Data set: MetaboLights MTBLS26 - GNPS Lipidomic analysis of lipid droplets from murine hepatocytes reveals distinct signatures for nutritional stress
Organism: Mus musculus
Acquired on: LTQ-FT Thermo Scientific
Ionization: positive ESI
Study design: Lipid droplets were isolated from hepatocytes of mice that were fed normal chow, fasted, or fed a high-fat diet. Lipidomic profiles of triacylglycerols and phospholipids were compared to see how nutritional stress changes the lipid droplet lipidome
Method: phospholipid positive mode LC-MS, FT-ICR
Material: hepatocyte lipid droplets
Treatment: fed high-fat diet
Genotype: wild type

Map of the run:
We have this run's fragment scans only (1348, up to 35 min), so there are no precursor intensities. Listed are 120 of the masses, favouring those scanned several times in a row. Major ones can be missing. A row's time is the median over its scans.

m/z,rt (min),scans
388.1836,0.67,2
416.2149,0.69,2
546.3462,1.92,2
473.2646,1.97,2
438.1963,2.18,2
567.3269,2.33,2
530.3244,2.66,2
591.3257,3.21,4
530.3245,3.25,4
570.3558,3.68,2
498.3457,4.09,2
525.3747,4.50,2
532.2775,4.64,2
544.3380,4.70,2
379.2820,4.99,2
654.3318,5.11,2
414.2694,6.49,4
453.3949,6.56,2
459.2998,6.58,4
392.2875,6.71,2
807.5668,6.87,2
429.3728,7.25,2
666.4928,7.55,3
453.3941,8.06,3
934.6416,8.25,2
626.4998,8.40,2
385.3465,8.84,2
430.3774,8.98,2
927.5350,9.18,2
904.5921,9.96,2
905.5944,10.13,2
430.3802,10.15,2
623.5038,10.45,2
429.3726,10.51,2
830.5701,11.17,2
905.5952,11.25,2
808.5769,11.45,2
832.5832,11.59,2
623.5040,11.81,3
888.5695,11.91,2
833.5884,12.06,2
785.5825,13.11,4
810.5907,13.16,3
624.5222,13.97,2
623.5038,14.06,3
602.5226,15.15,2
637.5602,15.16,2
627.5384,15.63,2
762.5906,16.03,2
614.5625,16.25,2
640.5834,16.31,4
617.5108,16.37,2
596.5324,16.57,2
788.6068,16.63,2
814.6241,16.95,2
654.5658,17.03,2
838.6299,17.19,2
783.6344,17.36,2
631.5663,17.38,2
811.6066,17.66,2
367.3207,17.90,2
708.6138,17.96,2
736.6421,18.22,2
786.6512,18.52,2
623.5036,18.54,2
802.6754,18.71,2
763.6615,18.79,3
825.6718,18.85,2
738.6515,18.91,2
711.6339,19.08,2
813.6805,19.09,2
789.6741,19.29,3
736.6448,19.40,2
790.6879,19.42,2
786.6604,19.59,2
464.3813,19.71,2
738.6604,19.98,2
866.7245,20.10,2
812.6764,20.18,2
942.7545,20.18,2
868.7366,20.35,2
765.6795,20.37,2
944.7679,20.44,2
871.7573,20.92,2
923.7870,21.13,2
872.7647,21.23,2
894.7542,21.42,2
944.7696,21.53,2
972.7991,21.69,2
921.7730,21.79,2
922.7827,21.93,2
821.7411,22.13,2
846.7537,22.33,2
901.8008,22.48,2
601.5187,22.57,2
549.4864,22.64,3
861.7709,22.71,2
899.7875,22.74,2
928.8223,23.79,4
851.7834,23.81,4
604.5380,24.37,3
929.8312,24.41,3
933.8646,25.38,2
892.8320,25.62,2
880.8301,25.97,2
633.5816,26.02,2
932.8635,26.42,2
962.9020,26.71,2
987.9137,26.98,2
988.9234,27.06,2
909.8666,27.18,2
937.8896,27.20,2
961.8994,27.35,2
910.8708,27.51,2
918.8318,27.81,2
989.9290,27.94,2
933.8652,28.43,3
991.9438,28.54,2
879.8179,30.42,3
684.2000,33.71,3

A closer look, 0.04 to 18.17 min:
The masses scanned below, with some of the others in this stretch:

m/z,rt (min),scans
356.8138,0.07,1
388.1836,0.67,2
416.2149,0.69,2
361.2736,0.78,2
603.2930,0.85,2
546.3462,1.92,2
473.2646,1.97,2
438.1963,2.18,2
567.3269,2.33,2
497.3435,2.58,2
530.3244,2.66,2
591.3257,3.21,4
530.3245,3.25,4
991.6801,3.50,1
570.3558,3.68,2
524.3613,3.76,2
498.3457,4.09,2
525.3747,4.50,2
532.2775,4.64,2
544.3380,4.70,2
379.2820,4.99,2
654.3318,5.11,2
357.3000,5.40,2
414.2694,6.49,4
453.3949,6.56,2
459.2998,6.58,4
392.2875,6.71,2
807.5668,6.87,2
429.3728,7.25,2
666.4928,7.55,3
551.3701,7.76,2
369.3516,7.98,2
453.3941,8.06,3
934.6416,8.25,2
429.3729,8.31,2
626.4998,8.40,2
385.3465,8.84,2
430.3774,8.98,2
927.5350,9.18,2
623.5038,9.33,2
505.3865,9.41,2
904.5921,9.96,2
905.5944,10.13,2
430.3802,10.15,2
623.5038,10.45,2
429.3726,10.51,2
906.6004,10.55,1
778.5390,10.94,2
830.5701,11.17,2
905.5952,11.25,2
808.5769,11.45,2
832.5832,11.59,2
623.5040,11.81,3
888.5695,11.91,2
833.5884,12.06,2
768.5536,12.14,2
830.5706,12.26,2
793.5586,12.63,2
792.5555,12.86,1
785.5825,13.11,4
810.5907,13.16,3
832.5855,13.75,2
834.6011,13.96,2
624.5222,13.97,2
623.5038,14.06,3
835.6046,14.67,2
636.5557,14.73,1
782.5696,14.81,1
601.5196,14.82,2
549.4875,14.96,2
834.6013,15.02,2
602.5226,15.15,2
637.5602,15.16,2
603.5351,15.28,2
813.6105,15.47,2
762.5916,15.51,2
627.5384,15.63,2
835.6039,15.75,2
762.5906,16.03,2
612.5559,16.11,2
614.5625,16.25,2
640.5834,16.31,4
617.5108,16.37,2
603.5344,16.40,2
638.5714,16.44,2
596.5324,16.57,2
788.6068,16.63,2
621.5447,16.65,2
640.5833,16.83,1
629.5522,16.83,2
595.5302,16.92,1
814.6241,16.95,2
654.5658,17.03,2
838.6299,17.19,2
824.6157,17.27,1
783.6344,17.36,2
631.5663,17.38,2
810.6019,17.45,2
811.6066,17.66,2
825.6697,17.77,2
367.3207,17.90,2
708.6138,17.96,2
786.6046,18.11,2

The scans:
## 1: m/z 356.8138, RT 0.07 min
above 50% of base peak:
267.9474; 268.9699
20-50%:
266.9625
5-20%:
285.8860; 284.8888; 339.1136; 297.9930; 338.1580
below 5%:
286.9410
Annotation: Likely inorganic or metal-containing ion. (p = 0.65)

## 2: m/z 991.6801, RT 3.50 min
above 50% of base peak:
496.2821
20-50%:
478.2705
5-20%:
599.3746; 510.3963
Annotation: Best ion formula, uncertain: C48H101N2O14P2+. (p = 0.54)

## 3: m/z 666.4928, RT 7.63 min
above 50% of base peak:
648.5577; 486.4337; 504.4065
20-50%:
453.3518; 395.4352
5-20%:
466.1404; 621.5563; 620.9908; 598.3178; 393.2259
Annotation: Best ion formula, uncertain: C38H68NO8+.

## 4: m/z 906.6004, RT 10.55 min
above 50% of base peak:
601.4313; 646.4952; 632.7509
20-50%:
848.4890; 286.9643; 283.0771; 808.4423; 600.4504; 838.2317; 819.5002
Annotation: Best ion formula, uncertain: C47H87NO13P+. What was isolated is the M+2 isotope of that ion. (p = 0.62)

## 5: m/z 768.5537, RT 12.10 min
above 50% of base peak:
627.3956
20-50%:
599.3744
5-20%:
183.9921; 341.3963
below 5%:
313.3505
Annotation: Best ion formula, uncertain: C43H79NO8P+. A better scan would help confirm this. (p = 0.72).
Assigned peaks:
  599.3744: C32H56O8P+

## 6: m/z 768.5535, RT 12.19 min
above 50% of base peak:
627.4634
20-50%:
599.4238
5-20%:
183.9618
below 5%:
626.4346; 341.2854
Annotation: Best ion formula, uncertain: C43H79NO8P+. (p = 0.54).
Assigned peaks:
  341.2854: C24H37O+

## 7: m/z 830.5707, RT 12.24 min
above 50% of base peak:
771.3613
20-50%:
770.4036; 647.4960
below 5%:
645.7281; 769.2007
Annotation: Best ion formula, uncertain: C48H81NO8P+. Some main peaks are unassigned, so the spectrum may be mixed.

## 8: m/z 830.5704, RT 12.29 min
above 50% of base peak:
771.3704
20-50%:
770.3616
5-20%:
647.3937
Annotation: Best ion formula, uncertain: C48H81NO8P+. Some main peaks are unassigned, so the spectrum may be mixed.

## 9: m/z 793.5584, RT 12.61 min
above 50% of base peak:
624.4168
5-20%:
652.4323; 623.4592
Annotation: A weak lead: PE 40:6, C45H78NO8P, [M+H]+. What was isolated is the M+1 isotope of that ion. (p = 0.54)

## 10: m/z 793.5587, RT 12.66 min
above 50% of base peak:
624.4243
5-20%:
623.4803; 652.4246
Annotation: Best ion formula, uncertain: C45H79NO8P+. What was isolated is the M+1 isotope of that ion.

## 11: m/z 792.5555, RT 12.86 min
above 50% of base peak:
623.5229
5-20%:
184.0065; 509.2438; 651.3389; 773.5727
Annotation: Best ion formula, uncertain: C45H79NO8P+. A better scan would help confirm this.

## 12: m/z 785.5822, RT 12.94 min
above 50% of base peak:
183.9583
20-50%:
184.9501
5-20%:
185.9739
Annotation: Best ion formula, uncertain: C43H82N2O8P+. A better scan would help confirm this. Some main peaks are unassigned, so the spectrum may be mixed.

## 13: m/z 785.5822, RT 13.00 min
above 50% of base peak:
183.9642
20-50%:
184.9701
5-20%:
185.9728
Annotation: Best ion formula, uncertain: C43H82N2O8P+. A better scan would help confirm this. (p = 0.70).
Assigned peaks:
  183.9642: C2H3NO7P+

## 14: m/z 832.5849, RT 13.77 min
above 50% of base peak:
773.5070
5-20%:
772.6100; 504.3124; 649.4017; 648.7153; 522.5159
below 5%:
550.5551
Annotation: Best ion formula, uncertain: C46H84NNaO8P+. (p = 0.55).
Assigned peaks:
  773.5070: C43H75NaO8P+ (loss of C3H9N)
  550.5551: C36H72NO2+
  504.3124: C25H47NO7P+

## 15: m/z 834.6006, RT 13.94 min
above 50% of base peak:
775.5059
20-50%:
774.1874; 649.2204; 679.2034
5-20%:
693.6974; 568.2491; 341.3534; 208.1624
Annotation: Best ion formula, uncertain: C48H85NO8P+. Some main peaks are unassigned, so the spectrum may be mixed.

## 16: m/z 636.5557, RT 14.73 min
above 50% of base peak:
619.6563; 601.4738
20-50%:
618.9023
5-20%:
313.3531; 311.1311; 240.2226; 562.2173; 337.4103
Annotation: Best ion formula, uncertain: C39H74NO5+. A better scan would help confirm this. Some main peaks are unassigned, so the spectrum may be mixed.

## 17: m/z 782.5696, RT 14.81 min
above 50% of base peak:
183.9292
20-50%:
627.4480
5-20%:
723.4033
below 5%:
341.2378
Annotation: Best ion formula, uncertain: C44H81NO8P+. A better scan would help confirm this. Some main peaks are unassigned, so the spectrum may be mixed.

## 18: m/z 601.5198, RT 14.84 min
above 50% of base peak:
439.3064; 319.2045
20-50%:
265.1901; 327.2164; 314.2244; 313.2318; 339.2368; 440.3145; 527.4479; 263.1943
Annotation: Best ion formula, uncertain: C39H69O4+. A better scan would help confirm this. Some main peaks are unassigned, so the spectrum may be mixed.

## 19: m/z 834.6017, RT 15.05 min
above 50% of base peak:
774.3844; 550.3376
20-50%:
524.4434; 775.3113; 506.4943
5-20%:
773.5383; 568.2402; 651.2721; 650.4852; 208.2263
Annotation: Best ion formula, uncertain: C46H86NNaO8P+. Another ion of the same compound would help confirm this. Some main peaks are unassigned, so the spectrum may be mixed.

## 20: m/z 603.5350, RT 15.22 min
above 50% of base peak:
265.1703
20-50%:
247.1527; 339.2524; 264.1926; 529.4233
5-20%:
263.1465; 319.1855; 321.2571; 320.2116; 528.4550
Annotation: Best ion formula, uncertain: C39H71O4+. Some main peaks are unassigned, so the spectrum may be mixed.

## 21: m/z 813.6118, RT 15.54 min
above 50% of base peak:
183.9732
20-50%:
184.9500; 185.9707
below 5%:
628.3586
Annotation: Best ion formula, uncertain: C45H86N2O8P+. Another ion of the same compound would help confirm this. Some main peaks are unassigned, so the spectrum may be mixed.

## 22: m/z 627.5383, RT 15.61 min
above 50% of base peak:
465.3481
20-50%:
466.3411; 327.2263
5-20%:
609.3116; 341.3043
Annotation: Best ion formula, uncertain: C41H71O4+. Some main peaks are unassigned, so the spectrum may be mixed.

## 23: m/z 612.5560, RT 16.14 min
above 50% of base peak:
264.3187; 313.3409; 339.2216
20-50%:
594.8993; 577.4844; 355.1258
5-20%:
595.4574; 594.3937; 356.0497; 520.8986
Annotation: Best ion formula, uncertain: C37H74NO5+. A better scan would help confirm this. Some main peaks are unassigned, so the spectrum may be mixed.

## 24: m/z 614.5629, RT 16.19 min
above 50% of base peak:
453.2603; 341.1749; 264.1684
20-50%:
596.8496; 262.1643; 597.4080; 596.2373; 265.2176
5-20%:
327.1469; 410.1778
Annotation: Best ion formula, uncertain: C37H74NO5+. What was isolated is the M+2 isotope of that ion.

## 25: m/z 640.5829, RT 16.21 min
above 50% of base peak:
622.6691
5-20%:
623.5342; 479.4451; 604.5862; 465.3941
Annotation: Best ion formula, uncertain: C39H78NO5+. A better scan would help confirm this. Some main peaks are unassigned, so the spectrum may be mixed.

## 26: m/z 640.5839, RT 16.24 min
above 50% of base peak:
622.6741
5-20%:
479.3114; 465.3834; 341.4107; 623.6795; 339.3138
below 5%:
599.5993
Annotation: Best ion formula, uncertain: C39H78NO5+. A better scan would help confirm this. Some main peaks are unassigned, so the spectrum may be mixed.

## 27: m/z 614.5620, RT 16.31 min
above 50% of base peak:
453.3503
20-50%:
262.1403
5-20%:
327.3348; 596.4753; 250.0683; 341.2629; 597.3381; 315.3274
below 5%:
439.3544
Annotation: Best ion formula, uncertain: C37H74NO5+. What was isolated is the M+2 isotope of that ion.

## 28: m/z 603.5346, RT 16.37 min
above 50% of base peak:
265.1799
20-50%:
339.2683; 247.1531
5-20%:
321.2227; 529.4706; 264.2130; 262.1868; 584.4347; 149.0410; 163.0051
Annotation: Best ion formula, uncertain: C39H71O4+.

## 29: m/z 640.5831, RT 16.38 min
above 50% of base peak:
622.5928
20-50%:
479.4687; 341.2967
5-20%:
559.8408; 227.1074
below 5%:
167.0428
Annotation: Best ion formula, uncertain: C39H78NO5+. A better scan would help confirm this. Some main peaks are unassigned, so the spectrum may be mixed.

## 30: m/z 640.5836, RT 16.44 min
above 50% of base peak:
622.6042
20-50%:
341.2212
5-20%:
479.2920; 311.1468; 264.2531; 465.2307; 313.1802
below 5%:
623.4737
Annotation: Best ion formula, uncertain: C39H78NO5+. A better scan would help confirm this. Some main peaks are unassigned, so the spectrum may be mixed.

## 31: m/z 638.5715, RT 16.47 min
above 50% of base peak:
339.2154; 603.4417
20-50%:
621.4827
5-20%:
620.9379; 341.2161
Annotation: Likely formula C39H72O5 ([M+NH4]+, ion C39H76NO5+). Some main peaks are unassigned, so the spectrum may be mixed.

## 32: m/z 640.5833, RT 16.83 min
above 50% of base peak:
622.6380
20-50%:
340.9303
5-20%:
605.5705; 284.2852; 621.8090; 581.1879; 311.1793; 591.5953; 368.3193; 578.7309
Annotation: Likely inorganic or metal-containing ion. (p = 0.65)

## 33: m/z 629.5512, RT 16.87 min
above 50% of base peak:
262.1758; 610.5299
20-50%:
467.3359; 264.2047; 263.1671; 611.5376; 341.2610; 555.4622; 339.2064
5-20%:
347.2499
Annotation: Best ion formula, uncertain: C41H73O4+. Some main peaks are unassigned, so the spectrum may be mixed.

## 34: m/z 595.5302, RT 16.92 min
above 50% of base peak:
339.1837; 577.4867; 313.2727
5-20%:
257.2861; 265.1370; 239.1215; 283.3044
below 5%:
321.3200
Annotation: Best ion formula, uncertain: C37H71O5+. Some main peaks are unassigned, so the spectrum may be mixed.

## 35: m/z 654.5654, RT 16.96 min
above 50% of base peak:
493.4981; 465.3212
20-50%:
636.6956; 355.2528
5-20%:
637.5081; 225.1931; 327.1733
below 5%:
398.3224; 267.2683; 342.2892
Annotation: Best ion formula, uncertain: C39H76NO6+. A better scan would help confirm this.

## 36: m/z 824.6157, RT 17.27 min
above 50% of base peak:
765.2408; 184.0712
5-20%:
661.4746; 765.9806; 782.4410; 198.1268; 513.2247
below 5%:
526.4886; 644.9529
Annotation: Best ion formula, uncertain: C47H87NO8P+. Some main peaks are unassigned, so the spectrum may be mixed.

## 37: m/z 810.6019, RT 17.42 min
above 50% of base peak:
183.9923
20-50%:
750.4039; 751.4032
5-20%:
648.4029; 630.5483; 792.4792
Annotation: Best ion formula, uncertain: C46H85NO8P+. A better scan would help confirm this. (p = 0.73).
Assigned peaks:
  630.5483: C40H72NO4+

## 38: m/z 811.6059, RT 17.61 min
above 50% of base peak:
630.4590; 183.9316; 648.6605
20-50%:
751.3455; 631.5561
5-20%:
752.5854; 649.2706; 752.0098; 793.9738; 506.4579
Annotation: Best ion formula, uncertain: C46H85NO8P+. What was isolated is the M+1 isotope of that ion.

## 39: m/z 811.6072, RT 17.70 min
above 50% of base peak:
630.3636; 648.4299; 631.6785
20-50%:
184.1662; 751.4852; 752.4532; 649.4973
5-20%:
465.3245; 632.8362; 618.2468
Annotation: Best ion formula, uncertain: C46H85NO8P+. What was isolated is the M+1 isotope of that ion.

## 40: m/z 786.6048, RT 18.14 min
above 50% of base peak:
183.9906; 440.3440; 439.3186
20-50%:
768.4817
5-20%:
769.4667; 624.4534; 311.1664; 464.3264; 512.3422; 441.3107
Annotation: Best ion formula, uncertain: C44H85NO8P+. (p = 0.52).
Assigned peaks:
  441.3107: C25H46O4P+
  439.3186: C22H48O6P+

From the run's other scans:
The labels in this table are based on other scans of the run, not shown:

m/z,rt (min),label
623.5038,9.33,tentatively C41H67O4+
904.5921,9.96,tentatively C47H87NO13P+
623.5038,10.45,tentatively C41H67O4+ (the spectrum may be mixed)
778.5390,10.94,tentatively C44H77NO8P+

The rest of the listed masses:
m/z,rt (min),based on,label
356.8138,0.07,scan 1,probably an inorganic or metal-containing ion
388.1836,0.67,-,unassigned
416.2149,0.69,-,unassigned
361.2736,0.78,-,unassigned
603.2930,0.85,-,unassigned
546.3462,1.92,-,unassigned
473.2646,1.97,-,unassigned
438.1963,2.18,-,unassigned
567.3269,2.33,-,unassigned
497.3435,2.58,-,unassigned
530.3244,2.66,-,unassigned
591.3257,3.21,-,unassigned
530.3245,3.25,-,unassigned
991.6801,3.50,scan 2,tentatively C48H101N2O14P2+
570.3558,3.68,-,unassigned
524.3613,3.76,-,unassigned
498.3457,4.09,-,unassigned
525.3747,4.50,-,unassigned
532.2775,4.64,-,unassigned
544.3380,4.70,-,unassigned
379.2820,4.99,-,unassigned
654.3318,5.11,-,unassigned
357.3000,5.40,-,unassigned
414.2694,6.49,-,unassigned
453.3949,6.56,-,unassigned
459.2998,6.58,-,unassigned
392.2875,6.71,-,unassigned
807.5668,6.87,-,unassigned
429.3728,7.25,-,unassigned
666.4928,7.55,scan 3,tentatively C38H68NO8+
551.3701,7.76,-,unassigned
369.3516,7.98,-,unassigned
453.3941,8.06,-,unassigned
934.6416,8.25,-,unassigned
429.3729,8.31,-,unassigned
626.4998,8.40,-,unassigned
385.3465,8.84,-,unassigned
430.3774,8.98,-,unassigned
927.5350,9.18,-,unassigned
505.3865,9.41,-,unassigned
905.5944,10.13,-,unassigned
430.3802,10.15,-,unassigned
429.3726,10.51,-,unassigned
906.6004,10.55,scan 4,perhaps an isotope peak of C47H87NO13P+
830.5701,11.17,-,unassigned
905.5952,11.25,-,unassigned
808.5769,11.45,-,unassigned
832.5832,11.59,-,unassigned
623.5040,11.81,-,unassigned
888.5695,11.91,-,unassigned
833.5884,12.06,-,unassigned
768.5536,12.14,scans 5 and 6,tentatively C43H79NO8P+
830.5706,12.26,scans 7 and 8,tentatively C48H81NO8P+ (the spectrum may be mixed)
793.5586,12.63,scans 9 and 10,perhaps an isotope peak of C45H79NO8P+
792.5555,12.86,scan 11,tentatively C45H79NO8P+
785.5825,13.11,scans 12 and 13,tentatively C43H82N2O8P+ (the spectrum may be mixed)
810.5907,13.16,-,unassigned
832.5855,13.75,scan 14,tentatively C46H84NNaO8P+
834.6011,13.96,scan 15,tentatively C48H85NO8P+ (the spectrum may be mixed)
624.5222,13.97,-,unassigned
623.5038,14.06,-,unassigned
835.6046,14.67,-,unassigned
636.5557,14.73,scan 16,tentatively C39H74NO5+ (the spectrum may be mixed)
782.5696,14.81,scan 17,tentatively C44H81NO8P+ (the spectrum may be mixed)
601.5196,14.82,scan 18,tentatively C39H69O4+ (the spectrum may be mixed)
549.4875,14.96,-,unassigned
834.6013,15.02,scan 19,tentatively C46H86NNaO8P+ (the spectrum may be mixed)
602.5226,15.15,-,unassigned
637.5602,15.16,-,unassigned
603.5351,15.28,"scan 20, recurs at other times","tentatively C39H71O4+ (the spectrum may be mixed) (perhaps background, or a peak's tail)"
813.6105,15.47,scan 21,tentatively C45H86N2O8P+ (the spectrum may be mixed)
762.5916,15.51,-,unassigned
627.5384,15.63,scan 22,tentatively C41H71O4+ (the spectrum may be mixed)
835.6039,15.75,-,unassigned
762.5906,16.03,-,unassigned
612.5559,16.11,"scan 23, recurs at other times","tentatively C37H74NO5+ (the spectrum may be mixed) (perhaps background, or a peak's tail)"
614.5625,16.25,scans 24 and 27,perhaps an isotope peak of C37H74NO5+
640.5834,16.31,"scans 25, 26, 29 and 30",tentatively C39H78NO5+ (the spectrum may be mixed)
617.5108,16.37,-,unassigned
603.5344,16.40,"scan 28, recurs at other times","tentatively C39H71O4+ (perhaps background, or a peak's tail)"
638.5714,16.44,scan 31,probably C39H72O5 [M+NH4]+ (the spectrum may be mixed)
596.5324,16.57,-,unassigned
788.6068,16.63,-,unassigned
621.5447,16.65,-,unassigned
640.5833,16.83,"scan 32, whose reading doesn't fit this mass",unassigned
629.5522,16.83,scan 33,tentatively C41H73O4+ (the spectrum may be mixed)
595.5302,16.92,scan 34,tentatively C37H71O5+ (the spectrum may be mixed)
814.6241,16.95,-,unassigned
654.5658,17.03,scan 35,tentatively C39H76NO6+
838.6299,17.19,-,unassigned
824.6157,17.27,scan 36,tentatively C47H87NO8P+ (the spectrum may be mixed)
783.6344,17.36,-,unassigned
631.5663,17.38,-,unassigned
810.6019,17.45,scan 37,tentatively C46H85NO8P+
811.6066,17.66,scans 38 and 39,perhaps an isotope peak of C46H85NO8P+
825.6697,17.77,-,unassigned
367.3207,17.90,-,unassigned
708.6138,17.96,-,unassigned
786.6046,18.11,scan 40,tentatively C44H85NO8P+